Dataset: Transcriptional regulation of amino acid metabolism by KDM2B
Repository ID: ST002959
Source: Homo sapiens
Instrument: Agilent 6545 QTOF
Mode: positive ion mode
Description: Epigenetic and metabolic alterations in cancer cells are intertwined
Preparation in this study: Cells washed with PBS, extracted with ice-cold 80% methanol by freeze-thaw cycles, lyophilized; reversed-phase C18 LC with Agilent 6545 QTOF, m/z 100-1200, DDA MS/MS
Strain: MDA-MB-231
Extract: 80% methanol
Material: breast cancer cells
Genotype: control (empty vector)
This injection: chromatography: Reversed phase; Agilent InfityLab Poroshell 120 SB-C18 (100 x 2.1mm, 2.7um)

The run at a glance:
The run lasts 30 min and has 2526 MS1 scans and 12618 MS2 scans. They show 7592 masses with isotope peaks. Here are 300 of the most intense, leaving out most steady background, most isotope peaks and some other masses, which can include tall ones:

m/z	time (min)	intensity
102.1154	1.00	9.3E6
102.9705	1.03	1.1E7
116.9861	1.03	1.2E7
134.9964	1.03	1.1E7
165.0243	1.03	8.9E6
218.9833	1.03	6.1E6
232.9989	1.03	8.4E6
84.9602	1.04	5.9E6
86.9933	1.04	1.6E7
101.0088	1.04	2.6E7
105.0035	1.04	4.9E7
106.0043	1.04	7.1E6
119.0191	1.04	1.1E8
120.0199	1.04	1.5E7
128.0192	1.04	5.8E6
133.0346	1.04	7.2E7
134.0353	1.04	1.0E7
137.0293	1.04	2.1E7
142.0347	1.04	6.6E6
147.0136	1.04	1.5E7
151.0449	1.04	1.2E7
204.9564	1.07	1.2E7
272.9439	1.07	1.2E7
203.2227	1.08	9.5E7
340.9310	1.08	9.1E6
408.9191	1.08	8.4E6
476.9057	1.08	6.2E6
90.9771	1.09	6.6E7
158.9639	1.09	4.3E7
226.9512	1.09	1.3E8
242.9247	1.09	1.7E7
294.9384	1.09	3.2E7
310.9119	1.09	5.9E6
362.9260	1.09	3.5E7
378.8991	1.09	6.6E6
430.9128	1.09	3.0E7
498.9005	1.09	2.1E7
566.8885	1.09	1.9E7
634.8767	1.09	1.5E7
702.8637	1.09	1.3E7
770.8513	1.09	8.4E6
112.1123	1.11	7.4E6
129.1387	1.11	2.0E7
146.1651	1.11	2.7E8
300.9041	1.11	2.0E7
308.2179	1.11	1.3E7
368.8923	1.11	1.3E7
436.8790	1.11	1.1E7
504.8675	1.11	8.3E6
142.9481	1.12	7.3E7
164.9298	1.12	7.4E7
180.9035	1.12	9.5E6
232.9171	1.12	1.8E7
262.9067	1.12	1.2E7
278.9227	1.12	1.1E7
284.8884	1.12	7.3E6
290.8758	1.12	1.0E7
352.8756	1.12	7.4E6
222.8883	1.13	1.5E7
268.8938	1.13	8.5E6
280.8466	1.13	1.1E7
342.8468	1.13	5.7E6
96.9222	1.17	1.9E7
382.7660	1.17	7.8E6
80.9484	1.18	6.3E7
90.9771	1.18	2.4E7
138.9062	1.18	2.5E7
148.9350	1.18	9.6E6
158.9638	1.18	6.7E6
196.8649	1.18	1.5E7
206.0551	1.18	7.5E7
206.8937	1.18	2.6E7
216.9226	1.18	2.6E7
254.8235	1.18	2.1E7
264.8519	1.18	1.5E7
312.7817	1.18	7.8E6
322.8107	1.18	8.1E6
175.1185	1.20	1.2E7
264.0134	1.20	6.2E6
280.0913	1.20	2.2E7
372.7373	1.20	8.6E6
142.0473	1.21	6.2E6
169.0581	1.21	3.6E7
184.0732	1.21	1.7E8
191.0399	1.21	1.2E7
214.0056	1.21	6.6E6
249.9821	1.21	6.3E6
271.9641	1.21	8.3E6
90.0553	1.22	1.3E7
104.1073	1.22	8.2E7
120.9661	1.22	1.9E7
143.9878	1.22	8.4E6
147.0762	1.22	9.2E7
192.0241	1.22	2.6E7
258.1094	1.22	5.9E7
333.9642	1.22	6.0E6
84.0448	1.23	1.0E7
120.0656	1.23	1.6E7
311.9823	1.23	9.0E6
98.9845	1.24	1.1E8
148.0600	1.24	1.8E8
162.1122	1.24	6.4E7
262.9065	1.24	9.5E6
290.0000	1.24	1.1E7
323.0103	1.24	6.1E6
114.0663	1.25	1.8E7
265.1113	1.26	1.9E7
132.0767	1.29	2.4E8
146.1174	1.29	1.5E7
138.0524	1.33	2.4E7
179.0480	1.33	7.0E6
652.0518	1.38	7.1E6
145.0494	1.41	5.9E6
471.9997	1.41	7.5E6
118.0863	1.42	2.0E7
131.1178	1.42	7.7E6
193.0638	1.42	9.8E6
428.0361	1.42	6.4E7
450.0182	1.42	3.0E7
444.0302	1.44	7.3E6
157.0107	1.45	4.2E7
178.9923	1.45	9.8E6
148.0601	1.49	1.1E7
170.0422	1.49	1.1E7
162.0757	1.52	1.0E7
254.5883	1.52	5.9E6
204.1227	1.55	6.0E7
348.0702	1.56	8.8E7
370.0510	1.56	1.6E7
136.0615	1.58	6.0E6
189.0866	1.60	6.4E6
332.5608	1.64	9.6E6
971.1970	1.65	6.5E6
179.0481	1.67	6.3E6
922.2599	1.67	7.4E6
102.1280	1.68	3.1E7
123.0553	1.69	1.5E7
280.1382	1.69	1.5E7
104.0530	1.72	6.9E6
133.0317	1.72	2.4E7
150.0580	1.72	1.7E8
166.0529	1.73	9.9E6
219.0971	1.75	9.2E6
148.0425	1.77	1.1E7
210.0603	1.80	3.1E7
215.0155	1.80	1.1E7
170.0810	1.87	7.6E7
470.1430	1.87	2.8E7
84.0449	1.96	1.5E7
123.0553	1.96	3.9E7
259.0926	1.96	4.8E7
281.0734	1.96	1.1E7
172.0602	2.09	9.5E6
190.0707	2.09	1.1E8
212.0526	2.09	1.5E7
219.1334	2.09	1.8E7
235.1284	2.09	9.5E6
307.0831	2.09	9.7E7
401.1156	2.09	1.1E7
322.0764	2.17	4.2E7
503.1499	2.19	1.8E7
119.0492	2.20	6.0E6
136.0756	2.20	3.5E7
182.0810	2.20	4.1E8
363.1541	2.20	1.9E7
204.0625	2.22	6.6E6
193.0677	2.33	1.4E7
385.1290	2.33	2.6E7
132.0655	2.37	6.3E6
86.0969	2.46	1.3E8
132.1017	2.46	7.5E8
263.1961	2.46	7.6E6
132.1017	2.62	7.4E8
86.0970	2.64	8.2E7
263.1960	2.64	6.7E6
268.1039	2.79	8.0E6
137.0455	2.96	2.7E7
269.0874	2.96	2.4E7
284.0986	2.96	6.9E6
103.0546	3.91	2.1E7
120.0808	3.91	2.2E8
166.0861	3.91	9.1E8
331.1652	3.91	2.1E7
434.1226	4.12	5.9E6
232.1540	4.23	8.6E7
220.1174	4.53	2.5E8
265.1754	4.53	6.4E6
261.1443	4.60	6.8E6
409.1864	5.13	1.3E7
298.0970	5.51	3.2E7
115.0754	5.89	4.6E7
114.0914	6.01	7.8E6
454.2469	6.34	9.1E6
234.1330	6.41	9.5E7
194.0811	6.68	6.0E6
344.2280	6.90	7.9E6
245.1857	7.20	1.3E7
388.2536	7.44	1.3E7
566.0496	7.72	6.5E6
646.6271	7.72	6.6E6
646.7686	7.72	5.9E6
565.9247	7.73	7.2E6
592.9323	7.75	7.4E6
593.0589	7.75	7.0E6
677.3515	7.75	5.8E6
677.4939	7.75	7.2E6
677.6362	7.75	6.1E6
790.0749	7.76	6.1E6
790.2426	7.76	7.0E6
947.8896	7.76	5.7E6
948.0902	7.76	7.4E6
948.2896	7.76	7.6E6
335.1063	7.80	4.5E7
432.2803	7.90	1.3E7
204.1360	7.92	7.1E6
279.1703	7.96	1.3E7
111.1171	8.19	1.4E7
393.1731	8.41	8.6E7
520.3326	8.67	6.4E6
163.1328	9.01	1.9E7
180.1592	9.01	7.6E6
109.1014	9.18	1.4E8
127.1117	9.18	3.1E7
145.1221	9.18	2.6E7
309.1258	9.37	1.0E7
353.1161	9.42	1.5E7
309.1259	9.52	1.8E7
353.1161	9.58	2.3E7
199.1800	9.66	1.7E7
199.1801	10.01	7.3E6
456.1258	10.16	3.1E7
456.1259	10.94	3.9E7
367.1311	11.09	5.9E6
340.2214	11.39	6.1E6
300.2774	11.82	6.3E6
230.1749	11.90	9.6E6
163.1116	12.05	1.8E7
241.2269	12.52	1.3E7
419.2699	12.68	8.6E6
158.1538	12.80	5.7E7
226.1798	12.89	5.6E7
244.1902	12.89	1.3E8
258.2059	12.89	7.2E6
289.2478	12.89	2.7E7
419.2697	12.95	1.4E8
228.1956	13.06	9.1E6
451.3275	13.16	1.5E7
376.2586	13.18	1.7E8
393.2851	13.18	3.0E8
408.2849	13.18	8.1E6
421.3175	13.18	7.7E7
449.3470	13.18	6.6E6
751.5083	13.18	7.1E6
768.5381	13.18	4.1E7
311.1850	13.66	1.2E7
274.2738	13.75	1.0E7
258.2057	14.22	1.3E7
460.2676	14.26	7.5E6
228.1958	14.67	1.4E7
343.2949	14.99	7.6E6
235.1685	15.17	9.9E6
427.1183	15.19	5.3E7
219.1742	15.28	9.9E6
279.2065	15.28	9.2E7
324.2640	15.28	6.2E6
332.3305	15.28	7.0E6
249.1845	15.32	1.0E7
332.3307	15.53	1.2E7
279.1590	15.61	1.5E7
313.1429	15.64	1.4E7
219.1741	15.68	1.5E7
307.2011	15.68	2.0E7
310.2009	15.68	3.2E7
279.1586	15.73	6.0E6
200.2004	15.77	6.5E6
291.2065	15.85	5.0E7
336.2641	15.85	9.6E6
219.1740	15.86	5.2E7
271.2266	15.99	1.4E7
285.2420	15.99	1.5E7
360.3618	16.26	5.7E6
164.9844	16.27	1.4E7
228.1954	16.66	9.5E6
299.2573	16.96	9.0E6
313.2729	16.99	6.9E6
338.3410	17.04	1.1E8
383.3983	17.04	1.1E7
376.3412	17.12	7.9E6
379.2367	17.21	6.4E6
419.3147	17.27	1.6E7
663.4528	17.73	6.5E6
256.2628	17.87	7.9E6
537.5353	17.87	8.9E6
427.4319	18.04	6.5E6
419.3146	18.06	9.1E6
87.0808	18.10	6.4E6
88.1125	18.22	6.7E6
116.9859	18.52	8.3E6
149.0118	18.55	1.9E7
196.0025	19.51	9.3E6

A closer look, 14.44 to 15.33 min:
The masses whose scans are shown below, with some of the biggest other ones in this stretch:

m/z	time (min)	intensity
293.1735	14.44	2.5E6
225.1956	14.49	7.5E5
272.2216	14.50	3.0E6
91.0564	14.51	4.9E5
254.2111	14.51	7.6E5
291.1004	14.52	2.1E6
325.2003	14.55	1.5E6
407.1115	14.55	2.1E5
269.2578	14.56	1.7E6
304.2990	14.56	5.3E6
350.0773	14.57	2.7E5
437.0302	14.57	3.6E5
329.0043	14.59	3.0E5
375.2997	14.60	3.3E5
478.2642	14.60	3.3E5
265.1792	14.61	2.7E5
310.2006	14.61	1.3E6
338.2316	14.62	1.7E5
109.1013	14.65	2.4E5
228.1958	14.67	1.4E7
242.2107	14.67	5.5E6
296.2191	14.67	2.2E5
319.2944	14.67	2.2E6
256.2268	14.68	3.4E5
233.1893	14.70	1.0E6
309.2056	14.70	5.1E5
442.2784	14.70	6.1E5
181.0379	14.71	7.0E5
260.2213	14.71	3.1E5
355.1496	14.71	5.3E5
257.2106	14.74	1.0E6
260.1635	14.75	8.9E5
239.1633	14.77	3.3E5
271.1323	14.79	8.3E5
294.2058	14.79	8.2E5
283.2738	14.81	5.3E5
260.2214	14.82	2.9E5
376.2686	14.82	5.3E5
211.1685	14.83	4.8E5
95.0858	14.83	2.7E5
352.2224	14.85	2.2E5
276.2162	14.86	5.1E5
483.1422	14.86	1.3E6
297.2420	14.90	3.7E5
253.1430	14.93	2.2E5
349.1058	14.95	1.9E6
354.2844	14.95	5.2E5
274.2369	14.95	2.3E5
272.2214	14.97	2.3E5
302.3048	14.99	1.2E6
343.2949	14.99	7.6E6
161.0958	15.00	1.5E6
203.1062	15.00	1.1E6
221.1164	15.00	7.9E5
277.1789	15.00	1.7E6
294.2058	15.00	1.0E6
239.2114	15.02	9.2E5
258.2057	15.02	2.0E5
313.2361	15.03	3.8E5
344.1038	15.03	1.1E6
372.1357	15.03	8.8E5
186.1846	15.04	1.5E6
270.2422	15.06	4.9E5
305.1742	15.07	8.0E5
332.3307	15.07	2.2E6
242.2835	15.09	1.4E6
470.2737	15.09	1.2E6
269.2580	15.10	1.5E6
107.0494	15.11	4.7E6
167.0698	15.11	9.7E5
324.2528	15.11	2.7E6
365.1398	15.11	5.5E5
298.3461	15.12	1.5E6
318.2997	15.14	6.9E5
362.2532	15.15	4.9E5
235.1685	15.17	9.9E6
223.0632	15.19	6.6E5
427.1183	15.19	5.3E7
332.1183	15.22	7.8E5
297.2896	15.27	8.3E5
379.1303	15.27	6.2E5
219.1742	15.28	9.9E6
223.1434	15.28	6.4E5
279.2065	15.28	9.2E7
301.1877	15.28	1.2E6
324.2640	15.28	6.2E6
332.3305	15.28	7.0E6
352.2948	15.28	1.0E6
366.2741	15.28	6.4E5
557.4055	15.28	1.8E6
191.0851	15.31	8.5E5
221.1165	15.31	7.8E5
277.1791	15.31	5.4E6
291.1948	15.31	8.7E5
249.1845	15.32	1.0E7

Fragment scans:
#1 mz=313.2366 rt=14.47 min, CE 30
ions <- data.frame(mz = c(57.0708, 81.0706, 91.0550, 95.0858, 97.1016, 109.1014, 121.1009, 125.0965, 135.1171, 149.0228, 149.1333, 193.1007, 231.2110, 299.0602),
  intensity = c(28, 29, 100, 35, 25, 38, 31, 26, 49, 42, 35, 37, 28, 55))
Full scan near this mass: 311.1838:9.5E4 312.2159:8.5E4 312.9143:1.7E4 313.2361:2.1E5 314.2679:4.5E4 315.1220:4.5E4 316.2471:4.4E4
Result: Composition C18H33O4+; not identified further.
Peaks:
231.2110 = C17H27+
149.1333 = C11H17+
135.1171 = C10H15+
125.0965 = C8H13O+
121.1009 = C9H13+
109.1014 = C8H13+
97.1016 = C7H13+
95.0858 = C7H11+
91.0550 = C7H7+
81.0706 = C6H9+
57.0708 = C4H9+

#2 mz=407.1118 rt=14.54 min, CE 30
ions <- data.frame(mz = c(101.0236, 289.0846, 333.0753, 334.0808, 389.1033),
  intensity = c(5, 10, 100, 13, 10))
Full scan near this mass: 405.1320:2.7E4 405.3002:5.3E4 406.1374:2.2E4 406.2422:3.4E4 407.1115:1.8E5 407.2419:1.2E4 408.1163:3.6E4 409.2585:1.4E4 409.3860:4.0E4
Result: Mass differences fit H2O to 389.1033. Small ions: 101.0236 C4H5O3+. No confident formula. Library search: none.

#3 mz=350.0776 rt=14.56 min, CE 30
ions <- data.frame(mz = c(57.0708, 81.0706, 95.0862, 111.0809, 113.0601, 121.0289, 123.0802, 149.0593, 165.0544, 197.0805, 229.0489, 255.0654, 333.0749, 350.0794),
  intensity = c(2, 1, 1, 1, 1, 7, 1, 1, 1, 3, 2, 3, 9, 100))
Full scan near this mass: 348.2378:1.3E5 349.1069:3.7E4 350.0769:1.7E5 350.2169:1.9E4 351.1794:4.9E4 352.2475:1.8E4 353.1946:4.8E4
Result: Small ions: 113.0601 C6H9O2+, 111.0809 C7H11O+, 95.0862 C7H11+, 81.0706 C6H9+. No confident formula. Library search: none.

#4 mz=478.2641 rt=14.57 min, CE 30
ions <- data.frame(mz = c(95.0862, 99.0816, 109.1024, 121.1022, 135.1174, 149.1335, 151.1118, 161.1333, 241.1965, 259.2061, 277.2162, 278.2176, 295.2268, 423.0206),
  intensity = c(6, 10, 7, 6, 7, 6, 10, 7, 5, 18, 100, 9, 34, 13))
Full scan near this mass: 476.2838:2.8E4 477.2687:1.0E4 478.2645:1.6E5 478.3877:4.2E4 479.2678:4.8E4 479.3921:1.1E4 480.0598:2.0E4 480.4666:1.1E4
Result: Small ions: 161.1333 C12H17+, 151.1118 C10H15O+, 135.1174 C10H15+, 95.0862 C7H11+. No confident formula. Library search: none.

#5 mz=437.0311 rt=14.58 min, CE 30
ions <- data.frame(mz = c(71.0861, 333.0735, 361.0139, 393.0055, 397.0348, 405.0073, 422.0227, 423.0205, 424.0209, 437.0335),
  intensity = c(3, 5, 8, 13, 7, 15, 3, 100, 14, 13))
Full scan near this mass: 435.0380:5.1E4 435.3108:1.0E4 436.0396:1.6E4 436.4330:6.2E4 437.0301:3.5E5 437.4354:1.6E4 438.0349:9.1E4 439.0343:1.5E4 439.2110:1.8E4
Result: Reads as iron adduct ion (FeC13H21N2O9S+).

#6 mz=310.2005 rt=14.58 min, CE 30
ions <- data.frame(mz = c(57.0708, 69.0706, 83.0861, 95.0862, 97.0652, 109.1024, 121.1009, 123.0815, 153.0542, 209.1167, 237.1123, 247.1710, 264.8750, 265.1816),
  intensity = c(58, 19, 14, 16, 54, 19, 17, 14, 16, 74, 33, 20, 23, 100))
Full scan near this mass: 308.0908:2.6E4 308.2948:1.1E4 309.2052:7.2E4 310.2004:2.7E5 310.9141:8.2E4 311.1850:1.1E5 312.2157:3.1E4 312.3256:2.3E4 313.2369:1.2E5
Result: C17H28NO4+; most likely C17H24O4 as [M+NH4]+. No structure assigned.
Peaks:
265.1816 = C16H25O3+
247.1710 = C16H23O2+
237.1123 = C13H17O4+
153.0542 = C8H9O3+
123.0815 = C8H11O+
121.1009 = C9H13+
109.1024 = C8H13+
97.0652 = C6H9O+
95.0862 = C7H11+
83.0861 = C6H11+
69.0706 = C5H9+
57.0708 = C4H9+

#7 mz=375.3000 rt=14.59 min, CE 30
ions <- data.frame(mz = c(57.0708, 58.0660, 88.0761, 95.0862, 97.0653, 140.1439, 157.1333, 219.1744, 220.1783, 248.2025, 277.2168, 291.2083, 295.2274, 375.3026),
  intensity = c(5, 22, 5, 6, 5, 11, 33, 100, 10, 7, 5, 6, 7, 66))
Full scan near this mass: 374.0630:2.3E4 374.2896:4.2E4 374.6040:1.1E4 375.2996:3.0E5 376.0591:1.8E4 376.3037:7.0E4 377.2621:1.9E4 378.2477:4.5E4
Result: Composition C23H39N2O2+; not identified further.
Peaks:
375.3026 = C23H39N2O2+ (precursor)
291.2083 = C17H27N2O2+
277.2168 = C18H29O2+
248.2025 = C16H26NO+
219.1744 = C15H23O+
157.1333 = C8H17N2O+
140.1439 = C9H18N+
97.0653 = C6H9O+
95.0862 = C7H11+
88.0761 = C4H10NO+
58.0660 = C3H8N+
57.0708 = C4H9+

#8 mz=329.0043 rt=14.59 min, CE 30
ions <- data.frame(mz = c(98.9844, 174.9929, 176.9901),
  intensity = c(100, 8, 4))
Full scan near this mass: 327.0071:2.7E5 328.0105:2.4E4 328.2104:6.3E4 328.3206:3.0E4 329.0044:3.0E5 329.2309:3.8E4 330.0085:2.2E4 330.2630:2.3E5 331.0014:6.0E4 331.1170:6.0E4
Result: Formula candidates: C6H11N4O8P2+ 0.16. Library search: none.

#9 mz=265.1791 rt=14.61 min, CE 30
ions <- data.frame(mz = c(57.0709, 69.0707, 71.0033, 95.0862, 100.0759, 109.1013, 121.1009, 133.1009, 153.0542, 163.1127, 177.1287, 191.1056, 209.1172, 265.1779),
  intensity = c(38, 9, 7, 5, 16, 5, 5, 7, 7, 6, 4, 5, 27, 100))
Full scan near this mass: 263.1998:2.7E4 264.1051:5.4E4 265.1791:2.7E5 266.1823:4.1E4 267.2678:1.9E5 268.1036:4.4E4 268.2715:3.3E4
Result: Mass differences fit C4H8 to 209.1172. Small ions: 163.1127 C11H15O+, 109.1013 C8H13+, 100.0759 C5H10NO+, 95.0862 C7H11+. No confident formula. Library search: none.

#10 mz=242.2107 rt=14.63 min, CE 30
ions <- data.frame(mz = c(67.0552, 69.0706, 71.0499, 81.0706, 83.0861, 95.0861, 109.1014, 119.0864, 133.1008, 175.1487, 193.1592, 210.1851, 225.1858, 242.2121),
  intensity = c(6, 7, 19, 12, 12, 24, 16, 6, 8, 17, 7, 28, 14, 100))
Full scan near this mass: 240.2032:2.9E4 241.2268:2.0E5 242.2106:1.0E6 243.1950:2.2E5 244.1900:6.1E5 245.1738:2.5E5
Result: C14H28NO2+; most likely C14H27NO2 as [M+H]+. No structure assigned.
Chance of each structure for C14H27NO2 [M+H]+:
methyl (Z)-13-aminotridec-8-enoate, COC(=O)CCCCCCC=CCCCCN, p=33%
not listed, p=67%
Peaks:
242.2121 = C14H28NO2+ (precursor)
225.1858 = C14H25O2+
210.1851 = C13H24NO+
193.1592 = C13H21O+
175.1487 = C13H19+
133.1008 = C10H13+
119.0864 = C9H11+
109.1014 = C8H13+
95.0861 = C7H11+
83.0861 = C6H11+
81.0706 = C6H9+
71.0499 = C4H7O+
69.0706 = C5H9+
67.0552 = C5H7+

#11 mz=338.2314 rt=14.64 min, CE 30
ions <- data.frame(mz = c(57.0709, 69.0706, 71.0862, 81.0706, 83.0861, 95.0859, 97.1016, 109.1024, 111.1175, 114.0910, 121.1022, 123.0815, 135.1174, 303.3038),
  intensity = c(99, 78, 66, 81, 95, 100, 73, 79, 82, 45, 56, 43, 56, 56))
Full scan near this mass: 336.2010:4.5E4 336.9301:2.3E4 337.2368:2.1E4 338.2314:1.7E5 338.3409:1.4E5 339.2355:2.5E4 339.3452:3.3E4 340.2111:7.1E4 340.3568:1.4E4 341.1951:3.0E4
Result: Composition C19H32NO4+; not identified further.
Peaks:
135.1174 = C10H15+
123.0815 = C8H11O+
121.1022 = C9H13+
111.1175 = C8H15+
109.1024 = C8H13+
97.1016 = C7H13+
95.0859 = C7H11+
83.0861 = C6H11+
81.0706 = C6H9+
71.0862 = C5H11+
69.0706 = C5H9+
57.0709 = C4H9+

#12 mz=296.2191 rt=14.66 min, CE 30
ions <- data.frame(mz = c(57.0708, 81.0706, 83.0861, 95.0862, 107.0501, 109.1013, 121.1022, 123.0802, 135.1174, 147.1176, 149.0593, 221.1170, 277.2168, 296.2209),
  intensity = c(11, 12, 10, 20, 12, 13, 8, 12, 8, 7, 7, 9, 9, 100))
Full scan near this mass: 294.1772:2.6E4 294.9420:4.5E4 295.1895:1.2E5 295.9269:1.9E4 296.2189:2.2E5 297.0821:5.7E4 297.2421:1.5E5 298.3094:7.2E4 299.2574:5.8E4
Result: Composition C15H31NNaO3+; not identified further. This ion alone may not settle the call.
Peaks:
296.2209 = C15H31NNaO3+ (precursor)
147.1176 = C11H15+
135.1174 = C10H15+
123.0802 = C8H11O+
121.1022 = C9H13+
109.1013 = C8H13+
107.0501 = C7H7O+
95.0862 = C7H11+
83.0861 = C6H11+
81.0706 = C6H9+
57.0708 = C4H9+

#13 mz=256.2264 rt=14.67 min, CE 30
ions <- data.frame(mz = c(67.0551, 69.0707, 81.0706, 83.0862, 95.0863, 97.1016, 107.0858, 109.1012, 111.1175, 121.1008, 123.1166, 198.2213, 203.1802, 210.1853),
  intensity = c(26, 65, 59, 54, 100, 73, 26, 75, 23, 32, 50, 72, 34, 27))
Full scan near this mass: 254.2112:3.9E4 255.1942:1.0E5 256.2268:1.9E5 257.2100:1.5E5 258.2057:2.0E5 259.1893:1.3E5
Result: Composition C15H30NO2+; not identified further.
Peaks:
210.1853 = C13H24NO+
203.1802 = C15H23+
123.1166 = C9H15+
121.1008 = C9H13+
111.1175 = C8H15+
109.1012 = C8H13+
107.0858 = C8H11+
97.1016 = C7H13+
95.0863 = C7H11+
83.0862 = C6H11+
81.0706 = C6H9+
69.0707 = C5H9+
67.0551 = C5H7+

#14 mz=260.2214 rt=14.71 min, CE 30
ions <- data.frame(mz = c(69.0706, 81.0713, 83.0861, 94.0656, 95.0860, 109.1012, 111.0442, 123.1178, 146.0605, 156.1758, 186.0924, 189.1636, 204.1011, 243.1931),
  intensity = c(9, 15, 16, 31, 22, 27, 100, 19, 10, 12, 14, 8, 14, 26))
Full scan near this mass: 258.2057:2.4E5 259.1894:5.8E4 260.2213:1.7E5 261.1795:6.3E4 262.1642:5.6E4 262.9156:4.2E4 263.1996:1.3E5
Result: Composition C14H30NO3+; not identified further.
Peaks:
189.1636 = C14H21+
156.1758 = C10H22N+
123.1178 = C9H15+
111.0442 = C6H7O2+
109.1012 = C8H13+
95.0860 = C7H11+
83.0861 = C6H11+
69.0706 = C5H9+

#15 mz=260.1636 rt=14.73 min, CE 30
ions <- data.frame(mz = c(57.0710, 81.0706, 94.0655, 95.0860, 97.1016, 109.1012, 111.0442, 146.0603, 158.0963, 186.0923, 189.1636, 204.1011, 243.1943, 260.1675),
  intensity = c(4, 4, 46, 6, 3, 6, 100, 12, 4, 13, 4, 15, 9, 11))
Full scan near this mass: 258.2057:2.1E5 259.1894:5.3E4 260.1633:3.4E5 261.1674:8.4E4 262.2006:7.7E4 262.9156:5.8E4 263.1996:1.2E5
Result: C16H22NO2+; most likely C16H21NO2 as [M+H]+. No structure assigned.
Peaks:
260.1675 = C16H22NO2+ (precursor)
186.0923 = C12H12NO+
158.0963 = C11H12N+
146.0603 = C9H8NO+
111.0442 = C6H7O2+
109.1012 = C8H13+
95.0860 = C7H11+
94.0655 = C6H8N+
57.0710 = C4H9+

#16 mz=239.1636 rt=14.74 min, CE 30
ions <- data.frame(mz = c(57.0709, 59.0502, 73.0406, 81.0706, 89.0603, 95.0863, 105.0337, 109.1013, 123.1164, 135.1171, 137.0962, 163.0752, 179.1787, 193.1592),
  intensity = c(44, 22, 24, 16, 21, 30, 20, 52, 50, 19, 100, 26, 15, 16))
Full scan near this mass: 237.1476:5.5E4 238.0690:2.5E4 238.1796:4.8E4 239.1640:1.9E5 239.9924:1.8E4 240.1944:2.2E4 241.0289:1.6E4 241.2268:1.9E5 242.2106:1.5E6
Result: C14H23O3+; most likely C14H22O3 as [M+H]+. No structure assigned.
Peaks:
193.1592 = C13H21O+
137.0962 = C9H13O+
135.1171 = C10H15+
123.1164 = C9H15+
109.1013 = C8H13+
105.0337 = C7H5O+
95.0863 = C7H11+
81.0706 = C6H9+
59.0502 = C3H7O+
57.0709 = C4H9+

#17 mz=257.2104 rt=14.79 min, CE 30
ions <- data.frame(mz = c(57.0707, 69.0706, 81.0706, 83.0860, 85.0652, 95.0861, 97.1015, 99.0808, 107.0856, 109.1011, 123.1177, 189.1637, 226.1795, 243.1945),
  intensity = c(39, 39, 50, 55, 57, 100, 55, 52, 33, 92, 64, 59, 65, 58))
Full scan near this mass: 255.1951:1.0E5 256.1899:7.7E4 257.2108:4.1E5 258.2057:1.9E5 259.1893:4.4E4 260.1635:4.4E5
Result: C15H29O3+; most likely C15H28O3 as [M+H]+. No structure assigned.
Chance of each structure for C15H28O3 [M+H]+:
methyl 12-oxotetradecanoate, CCC(=O)CCCCCCCCCCC(=O)OC, p=15%
not listed, p=85%
Peaks:
189.1637 = C14H21+
123.1177 = C9H15+
109.1011 = C8H13+
107.0856 = C8H11+
99.0808 = C6H11O+
97.1015 = C7H13+
95.0861 = C7H11+
85.0652 = C5H9O+
83.0860 = C6H11+
81.0706 = C6H9+
69.0706 = C5H9+
57.0707 = C4H9+

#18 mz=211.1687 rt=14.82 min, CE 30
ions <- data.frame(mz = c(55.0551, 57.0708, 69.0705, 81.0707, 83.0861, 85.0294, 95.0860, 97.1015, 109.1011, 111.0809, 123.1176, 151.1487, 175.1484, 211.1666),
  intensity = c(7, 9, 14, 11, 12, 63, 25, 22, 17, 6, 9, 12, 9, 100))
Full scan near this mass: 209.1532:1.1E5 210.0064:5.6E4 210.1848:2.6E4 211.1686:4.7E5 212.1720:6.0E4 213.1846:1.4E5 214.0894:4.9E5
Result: Mass differences fit 2 H2O to 175.1484, C2H4O2 to 151.1487. Small ions: 151.1487 C11H19+, 123.1176 C9H15+, 111.0809 C7H11O+, 109.1011 C8H13+, 97.1015 C7H13+, 95.0860 C7H11+, 83.0861 C6H11+, 69.0705 C5H9+. No confident formula. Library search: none.

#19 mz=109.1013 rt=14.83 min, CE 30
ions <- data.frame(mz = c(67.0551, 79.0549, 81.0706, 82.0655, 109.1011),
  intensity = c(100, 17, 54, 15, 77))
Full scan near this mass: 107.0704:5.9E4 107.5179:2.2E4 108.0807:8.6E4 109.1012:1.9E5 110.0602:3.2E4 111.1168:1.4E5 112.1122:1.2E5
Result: Composition C8H13+; not identified further. Possibly formed in the source.
Peaks:
109.1011 = C8H13+ (precursor)
81.0706 = C6H9+
79.0549 = C6H7+
67.0551 = C5H7+

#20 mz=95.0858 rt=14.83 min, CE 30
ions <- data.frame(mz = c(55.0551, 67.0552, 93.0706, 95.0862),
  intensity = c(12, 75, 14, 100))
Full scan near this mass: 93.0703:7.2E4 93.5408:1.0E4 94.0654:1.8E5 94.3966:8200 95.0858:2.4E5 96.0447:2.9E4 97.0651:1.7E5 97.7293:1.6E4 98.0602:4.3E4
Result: Composition C7H11+; not identified further.
Peaks:
95.0862 = C7H11+ (precursor)
67.0552 = C5H7+
55.0551 = C4H7+

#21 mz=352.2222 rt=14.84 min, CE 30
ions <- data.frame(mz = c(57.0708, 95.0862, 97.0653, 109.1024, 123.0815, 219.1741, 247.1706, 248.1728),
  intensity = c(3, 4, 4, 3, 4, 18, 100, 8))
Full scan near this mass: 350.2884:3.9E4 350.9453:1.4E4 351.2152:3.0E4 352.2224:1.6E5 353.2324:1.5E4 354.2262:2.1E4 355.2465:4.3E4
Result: Formula candidates: C18H30N3O4+ 0.90. If right, neutral C18H29N3O4, [M+H]+. Assuming C18H30N3O4+: peaks explained: 247.1706 C16H23O2+, 123.0815 C8H11O+, 97.0653 C6H9O+. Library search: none.

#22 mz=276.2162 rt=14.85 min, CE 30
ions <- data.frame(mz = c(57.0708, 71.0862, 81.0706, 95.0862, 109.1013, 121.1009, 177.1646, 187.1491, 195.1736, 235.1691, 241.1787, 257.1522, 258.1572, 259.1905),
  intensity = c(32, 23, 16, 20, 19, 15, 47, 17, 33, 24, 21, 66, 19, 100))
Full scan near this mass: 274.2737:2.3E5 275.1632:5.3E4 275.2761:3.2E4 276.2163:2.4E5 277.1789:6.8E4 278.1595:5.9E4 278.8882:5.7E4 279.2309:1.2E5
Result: C14H30NO4+; most likely C14H26O4 as [M+NH4]+. No structure assigned.
Chance of each structure for C14H26O4 [M+NH4]+:
Tetradecanedioic acid, O=C(O)CCCCCCCCCCCCC(=O)O, p=28%
not listed, p=72%
Peaks:
259.1905 = C14H27O4+
187.1491 = C14H19+
177.1646 = C13H21+
121.1009 = C9H13+
109.1013 = C8H13+
95.0862 = C7H11+
81.0706 = C6H9+
71.0862 = C5H11+
57.0708 = C4H9+

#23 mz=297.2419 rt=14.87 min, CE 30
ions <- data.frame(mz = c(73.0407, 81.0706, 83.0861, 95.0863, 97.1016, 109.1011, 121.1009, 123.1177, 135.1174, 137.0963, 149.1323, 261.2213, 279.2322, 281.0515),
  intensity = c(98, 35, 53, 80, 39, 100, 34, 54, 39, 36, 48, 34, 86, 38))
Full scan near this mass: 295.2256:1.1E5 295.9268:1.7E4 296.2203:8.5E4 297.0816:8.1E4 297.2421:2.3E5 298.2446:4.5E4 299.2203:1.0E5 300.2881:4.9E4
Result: Composition C18H33O3+; not identified further.
Peaks:
279.2322 = C18H31O2+
261.2213 = C18H29O+
149.1323 = C11H17+
137.0963 = C9H13O+
135.1174 = C10H15+
123.1177 = C9H15+
121.1009 = C9H13+
109.1011 = C8H13+
97.1016 = C7H13+
95.0863 = C7H11+
83.0861 = C6H11+
81.0706 = C6H9+

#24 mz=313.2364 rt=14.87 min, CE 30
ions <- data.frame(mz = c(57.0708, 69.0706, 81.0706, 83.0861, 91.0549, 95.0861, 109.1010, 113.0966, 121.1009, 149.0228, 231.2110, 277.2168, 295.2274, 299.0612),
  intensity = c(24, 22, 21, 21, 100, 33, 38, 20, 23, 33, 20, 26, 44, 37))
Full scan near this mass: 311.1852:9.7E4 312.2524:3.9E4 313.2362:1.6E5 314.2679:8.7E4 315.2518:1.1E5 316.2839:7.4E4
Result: Composition C18H33O4+; not identified further.
Peaks:
295.2274 = C18H31O3+
277.2168 = C18H29O2+
231.2110 = C17H27+
121.1009 = C9H13+
113.0966 = C7H13O+
109.1010 = C8H13+
95.0861 = C7H11+
91.0549 = C7H7+
83.0861 = C6H11+
81.0706 = C6H9+
69.0706 = C5H9+
57.0708 = C4H9+

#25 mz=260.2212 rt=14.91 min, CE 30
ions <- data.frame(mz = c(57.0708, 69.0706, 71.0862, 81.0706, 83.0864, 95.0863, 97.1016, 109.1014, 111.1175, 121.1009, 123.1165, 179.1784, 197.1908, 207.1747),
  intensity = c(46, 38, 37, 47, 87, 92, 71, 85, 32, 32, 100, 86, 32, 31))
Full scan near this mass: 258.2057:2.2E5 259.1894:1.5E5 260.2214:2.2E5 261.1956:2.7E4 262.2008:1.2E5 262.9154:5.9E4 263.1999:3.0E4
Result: C14H30NO3+; most likely C14H26O3 as [M+NH4]+. No structure assigned.
Peaks:
207.1747 = C14H23O+
197.1908 = C13H25O+
123.1165 = C9H15+
121.1009 = C9H13+
111.1175 = C8H15+
109.1014 = C8H13+
97.1016 = C7H13+
95.0863 = C7H11+
83.0864 = C6H11+
81.0706 = C6H9+
71.0862 = C5H11+
69.0706 = C5H9+
57.0708 = C4H9+

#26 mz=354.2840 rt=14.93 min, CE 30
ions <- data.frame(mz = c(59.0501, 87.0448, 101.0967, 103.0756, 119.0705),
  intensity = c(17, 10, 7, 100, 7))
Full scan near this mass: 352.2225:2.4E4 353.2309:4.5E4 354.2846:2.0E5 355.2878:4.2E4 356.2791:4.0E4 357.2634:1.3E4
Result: C17H40NO6+; most likely C17H36O6 as [M+NH4]+. No structure assigned.
Chance of each structure for C17H36O6 [M+NH4]+:
CCCCOCCOCCOCOCCOCCOCCCC, p=42%
not listed, p=58%
Peaks:
119.0705 = C5H11O3+
103.0756 = C5H11O2+
101.0967 = C6H13O+
87.0448 = C4H7O2+
59.0501 = C3H7O+

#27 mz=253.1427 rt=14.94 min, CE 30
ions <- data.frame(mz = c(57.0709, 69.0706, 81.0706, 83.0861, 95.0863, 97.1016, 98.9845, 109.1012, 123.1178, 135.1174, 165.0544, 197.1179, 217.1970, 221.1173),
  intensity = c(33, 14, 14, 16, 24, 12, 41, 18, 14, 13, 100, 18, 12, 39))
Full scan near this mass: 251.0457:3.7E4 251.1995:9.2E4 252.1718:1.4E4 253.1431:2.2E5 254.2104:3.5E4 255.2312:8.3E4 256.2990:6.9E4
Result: C14H21O4+; most likely C14H20O4 as [M+H]+. No structure assigned.
Peaks:
221.1173 = C13H17O3+
197.1179 = C11H17O3+
165.0544 = C9H9O3+
135.1174 = C10H15+
123.1178 = C9H15+
109.1012 = C8H13+
97.1016 = C7H13+
95.0863 = C7H11+
83.0861 = C6H11+
81.0706 = C6H9+
69.0706 = C5H9+
57.0709 = C4H9+

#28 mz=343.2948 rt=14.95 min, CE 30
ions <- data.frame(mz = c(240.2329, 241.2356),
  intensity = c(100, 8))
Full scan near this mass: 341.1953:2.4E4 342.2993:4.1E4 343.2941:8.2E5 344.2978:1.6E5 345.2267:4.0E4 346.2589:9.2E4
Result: Composition C19H39N2O3+; not identified further. Likely class: Carboxylic acids and derivatives.
Peaks:
240.2329 = C15H30NO+

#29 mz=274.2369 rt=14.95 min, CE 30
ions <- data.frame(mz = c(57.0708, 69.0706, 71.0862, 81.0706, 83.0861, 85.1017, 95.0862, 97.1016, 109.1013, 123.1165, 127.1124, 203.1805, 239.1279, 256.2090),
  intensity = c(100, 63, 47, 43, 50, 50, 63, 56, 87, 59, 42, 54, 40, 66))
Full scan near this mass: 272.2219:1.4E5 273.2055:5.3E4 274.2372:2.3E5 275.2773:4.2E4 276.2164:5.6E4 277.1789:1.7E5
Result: Composition C15H32NO3+; not identified further.
Peaks:
203.1805 = C15H23+
127.1124 = C8H15O+
123.1165 = C9H15+
109.1013 = C8H13+
97.1016 = C7H13+
95.0862 = C7H11+
85.1017 = C6H13+
83.0861 = C6H11+
81.0706 = C6H9+
71.0862 = C5H11+
69.0706 = C5H9+
57.0708 = C4H9+

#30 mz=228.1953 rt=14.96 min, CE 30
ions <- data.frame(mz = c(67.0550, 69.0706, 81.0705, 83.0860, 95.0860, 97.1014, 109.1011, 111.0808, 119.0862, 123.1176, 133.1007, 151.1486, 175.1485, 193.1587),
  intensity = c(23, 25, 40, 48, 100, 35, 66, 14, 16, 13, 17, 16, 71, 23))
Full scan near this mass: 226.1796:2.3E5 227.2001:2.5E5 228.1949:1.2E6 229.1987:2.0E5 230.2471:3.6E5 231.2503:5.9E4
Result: Composition C13H26NO2+; not identified further. Likely class: Fatty Acyls.
Peaks:
193.1587 = C13H21O+
175.1485 = C13H19+
151.1486 = C11H19+
133.1007 = C10H13+
123.1176 = C9H15+
119.0862 = C9H11+
111.0808 = C7H11O+
109.1011 = C8H13+
97.1014 = C7H13+
95.0860 = C7H11+
83.0860 = C6H11+
81.0705 = C6H9+
69.0706 = C5H9+
67.0550 = C5H7+

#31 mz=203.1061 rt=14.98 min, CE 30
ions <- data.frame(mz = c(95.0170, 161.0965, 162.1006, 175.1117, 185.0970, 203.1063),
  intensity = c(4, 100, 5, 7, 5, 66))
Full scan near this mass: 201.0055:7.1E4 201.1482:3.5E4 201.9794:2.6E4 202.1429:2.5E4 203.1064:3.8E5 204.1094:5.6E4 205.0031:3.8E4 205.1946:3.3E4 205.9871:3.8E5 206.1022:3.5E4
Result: Composition C13H15O2+; not identified further.
Peaks:
203.1063 = C13H15O2+ (precursor)
185.0970 = C13H13O+
175.1117 = C12H15O+
161.0965 = C11H13O+

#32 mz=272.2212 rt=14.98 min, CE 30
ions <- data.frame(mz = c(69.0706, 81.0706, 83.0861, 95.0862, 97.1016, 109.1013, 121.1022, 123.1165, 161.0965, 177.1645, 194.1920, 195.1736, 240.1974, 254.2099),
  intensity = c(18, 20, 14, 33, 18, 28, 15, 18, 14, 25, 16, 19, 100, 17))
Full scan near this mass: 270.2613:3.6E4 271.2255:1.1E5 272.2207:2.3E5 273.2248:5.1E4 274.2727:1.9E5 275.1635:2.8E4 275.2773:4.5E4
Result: Composition C15H30NO3+; not identified further.
Peaks:
240.1974 = C14H26NO2+
177.1645 = C13H21+
123.1165 = C9H15+
121.1022 = C9H13+
109.1013 = C8H13+
97.1016 = C7H13+
95.0862 = C7H11+
83.0861 = C6H11+
81.0706 = C6H9+
69.0706 = C5H9+

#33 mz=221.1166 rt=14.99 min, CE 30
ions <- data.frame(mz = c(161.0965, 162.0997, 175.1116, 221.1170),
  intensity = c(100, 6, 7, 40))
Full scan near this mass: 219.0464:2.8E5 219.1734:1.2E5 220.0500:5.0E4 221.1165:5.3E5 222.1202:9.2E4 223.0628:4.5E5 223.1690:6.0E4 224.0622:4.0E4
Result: Composition C13H17O3+; not identified further.
Peaks:
221.1170 = C13H17O3+ (precursor)
175.1116 = C12H15O+
161.0965 = C11H13O+

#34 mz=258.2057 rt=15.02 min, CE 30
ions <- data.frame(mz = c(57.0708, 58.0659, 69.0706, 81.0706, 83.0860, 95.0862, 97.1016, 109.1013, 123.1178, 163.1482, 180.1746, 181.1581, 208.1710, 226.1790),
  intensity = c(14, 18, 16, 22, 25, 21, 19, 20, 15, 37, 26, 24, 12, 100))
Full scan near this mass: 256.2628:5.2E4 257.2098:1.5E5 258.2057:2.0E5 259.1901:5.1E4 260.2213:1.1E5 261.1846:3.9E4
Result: C14H28NO3+; most likely C14H27NO3 as [M+H]+. No structure assigned. Likely class: Fatty Acyls.
Chance of each structure for C14H27NO3 [M+H]+:
COC(=O)CCCCCCCCCCCC(N)=O (in silico), p=9%
14-amino-14-oxotetradecanoic acid, NC(=O)CCCCCCCCCCCCC(=O)O (in silico), p=3%
not listed, p=88%
Peaks:
208.1710 = C13H22NO+
180.1746 = C12H22N+
163.1482 = C12H19+
123.1178 = C9H15+
109.1013 = C8H13+
97.1016 = C7H13+
95.0862 = C7H11+
83.0860 = C6H11+
81.0706 = C6H9+
69.0706 = C5H9+
58.0659 = C3H8N+
57.0708 = C4H9+

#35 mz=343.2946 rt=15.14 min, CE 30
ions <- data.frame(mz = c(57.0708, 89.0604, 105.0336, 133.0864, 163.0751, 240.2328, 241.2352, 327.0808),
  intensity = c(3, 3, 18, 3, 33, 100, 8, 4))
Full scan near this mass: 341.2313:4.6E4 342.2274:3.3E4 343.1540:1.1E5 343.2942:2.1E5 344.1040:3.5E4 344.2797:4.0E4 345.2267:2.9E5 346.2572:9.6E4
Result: Composition C19H39N2O3+; not identified further.
Peaks:
240.2328 = C15H30NO+
163.0751 = C10H11O2+
105.0336 = C7H5O+

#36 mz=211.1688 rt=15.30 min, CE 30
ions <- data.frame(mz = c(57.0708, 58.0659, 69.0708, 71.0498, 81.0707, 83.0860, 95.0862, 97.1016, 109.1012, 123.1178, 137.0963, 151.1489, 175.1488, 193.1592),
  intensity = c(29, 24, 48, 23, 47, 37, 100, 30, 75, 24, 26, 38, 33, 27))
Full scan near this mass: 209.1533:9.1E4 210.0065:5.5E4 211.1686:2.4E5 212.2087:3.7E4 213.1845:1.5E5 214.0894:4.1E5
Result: Composition C13H23O2+; not identified further.
Peaks:
193.1592 = C13H21O+
175.1488 = C13H19+
151.1489 = C11H19+
137.0963 = C9H13O+
123.1178 = C9H15+
109.1012 = C8H13+
97.1016 = C7H13+
95.0862 = C7H11+
83.0860 = C6H11+
81.0707 = C6H9+
71.0498 = C4H7O+
69.0708 = C5H9+
57.0708 = C4H9+

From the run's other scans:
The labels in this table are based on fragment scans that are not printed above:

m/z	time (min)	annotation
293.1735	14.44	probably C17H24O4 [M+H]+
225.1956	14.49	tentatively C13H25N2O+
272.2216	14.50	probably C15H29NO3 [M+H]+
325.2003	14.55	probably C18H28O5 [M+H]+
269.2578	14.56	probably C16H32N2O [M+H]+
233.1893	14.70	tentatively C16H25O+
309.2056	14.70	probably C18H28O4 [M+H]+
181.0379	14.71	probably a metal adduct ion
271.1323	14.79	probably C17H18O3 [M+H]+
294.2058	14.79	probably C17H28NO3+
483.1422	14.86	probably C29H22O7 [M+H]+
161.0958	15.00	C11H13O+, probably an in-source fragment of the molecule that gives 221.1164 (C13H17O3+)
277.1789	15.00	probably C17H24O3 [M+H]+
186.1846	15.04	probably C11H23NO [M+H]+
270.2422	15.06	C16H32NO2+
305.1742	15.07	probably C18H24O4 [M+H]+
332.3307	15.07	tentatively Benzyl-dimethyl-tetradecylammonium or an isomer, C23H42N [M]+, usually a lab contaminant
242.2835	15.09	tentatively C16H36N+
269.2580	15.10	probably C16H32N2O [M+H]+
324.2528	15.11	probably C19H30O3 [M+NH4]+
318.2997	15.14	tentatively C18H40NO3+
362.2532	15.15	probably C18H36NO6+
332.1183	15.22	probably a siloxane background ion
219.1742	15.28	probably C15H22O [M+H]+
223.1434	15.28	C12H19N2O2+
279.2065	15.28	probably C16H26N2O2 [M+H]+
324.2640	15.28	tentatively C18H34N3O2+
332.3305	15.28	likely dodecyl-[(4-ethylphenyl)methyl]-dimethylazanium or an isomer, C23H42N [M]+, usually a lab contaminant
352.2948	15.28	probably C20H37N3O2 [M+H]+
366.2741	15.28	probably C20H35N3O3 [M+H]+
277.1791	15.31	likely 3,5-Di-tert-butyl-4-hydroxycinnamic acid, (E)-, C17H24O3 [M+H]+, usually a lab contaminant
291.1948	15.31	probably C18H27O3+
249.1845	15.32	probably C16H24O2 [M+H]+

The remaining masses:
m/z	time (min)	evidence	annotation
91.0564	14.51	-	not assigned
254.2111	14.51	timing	probably [M+H-H2O]+ of the molecule that gives 272.2216 (C15H29NO3)
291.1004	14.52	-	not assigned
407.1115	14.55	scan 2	not assigned
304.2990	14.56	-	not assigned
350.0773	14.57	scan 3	not assigned
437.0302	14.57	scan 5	probably an iron adduct ion
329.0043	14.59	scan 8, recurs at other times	not assigned (perhaps background, or a peak's tail)
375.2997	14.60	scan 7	C23H39N2O2+
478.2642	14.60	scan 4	not assigned
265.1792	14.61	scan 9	not assigned
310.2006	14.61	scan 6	probably C17H24O4 [M+NH4]+
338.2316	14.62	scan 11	C19H32NO4+
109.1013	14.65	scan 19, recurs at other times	C8H13+ (perhaps background, or a peak's tail)
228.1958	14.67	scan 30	C13H26NO2+
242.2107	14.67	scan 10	probably C14H27NO2 [M+H]+
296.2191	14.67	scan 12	probably C15H31NNaO3+
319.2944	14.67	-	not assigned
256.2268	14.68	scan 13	C15H30NO2+
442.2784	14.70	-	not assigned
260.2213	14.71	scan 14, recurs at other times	C14H30NO3+ (perhaps background, or a peak's tail)
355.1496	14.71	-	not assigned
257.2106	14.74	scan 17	probably C15H28O3 [M+H]+
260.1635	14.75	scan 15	probably C16H21NO2 [M+H]+
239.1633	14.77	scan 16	probably C14H22O3 [M+H]+
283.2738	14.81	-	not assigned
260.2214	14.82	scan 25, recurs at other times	probably C14H26O3 [M+NH4]+ (perhaps background, or a peak's tail)
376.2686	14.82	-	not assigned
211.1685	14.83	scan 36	C13H23O2+
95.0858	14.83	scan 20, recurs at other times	C7H11+ (perhaps background, or a peak's tail)
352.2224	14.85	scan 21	not assigned
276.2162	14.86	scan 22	probably C14H26O4 [M+NH4]+
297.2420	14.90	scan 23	C18H33O3+
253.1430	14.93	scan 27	probably C14H20O4 [M+H]+
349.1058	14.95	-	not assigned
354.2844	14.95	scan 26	probably C17H36O6 [M+NH4]+
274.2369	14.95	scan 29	C15H32NO3+
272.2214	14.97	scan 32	C15H30NO3+
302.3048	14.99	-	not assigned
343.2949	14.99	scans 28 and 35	C19H39N2O3+
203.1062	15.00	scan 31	C13H15O2+
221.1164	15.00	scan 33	C13H17O3+
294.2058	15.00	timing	probably [M+NH4]+ of the molecule that gives 277.1789 (C17H24O3)
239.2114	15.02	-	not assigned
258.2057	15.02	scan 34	probably C14H27NO3 [M+H]+
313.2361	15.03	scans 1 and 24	C18H33O4+
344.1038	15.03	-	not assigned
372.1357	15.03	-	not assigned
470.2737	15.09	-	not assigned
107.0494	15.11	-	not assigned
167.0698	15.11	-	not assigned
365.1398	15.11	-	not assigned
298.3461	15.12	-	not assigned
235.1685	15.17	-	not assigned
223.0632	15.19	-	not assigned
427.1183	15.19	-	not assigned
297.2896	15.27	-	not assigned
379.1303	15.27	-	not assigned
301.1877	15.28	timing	probably [M+Na]+ of the molecule that gives 279.2065 (C16H26N2O2)
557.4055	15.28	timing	probably [2M+H]+ of the molecule that gives 279.2065 (C16H26N2O2)
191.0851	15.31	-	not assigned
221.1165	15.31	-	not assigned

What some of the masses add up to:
- At 14.50 min, 2 masses probably come from one molecule, C15H29NO3: 272.2216 [M+H]+ and 254.2111 [M+H-H2O]+.
- At 15.00 min, 2 masses probably come from one molecule, C17H24O3: 277.1789 [M+H]+ and 294.2058 [M+NH4]+.
- At 15.28 min, 3 masses probably come from one molecule, C16H26N2O2: 279.2065 [M+H]+, 301.1877 [M+Na]+ and 557.4055 [2M+H]+.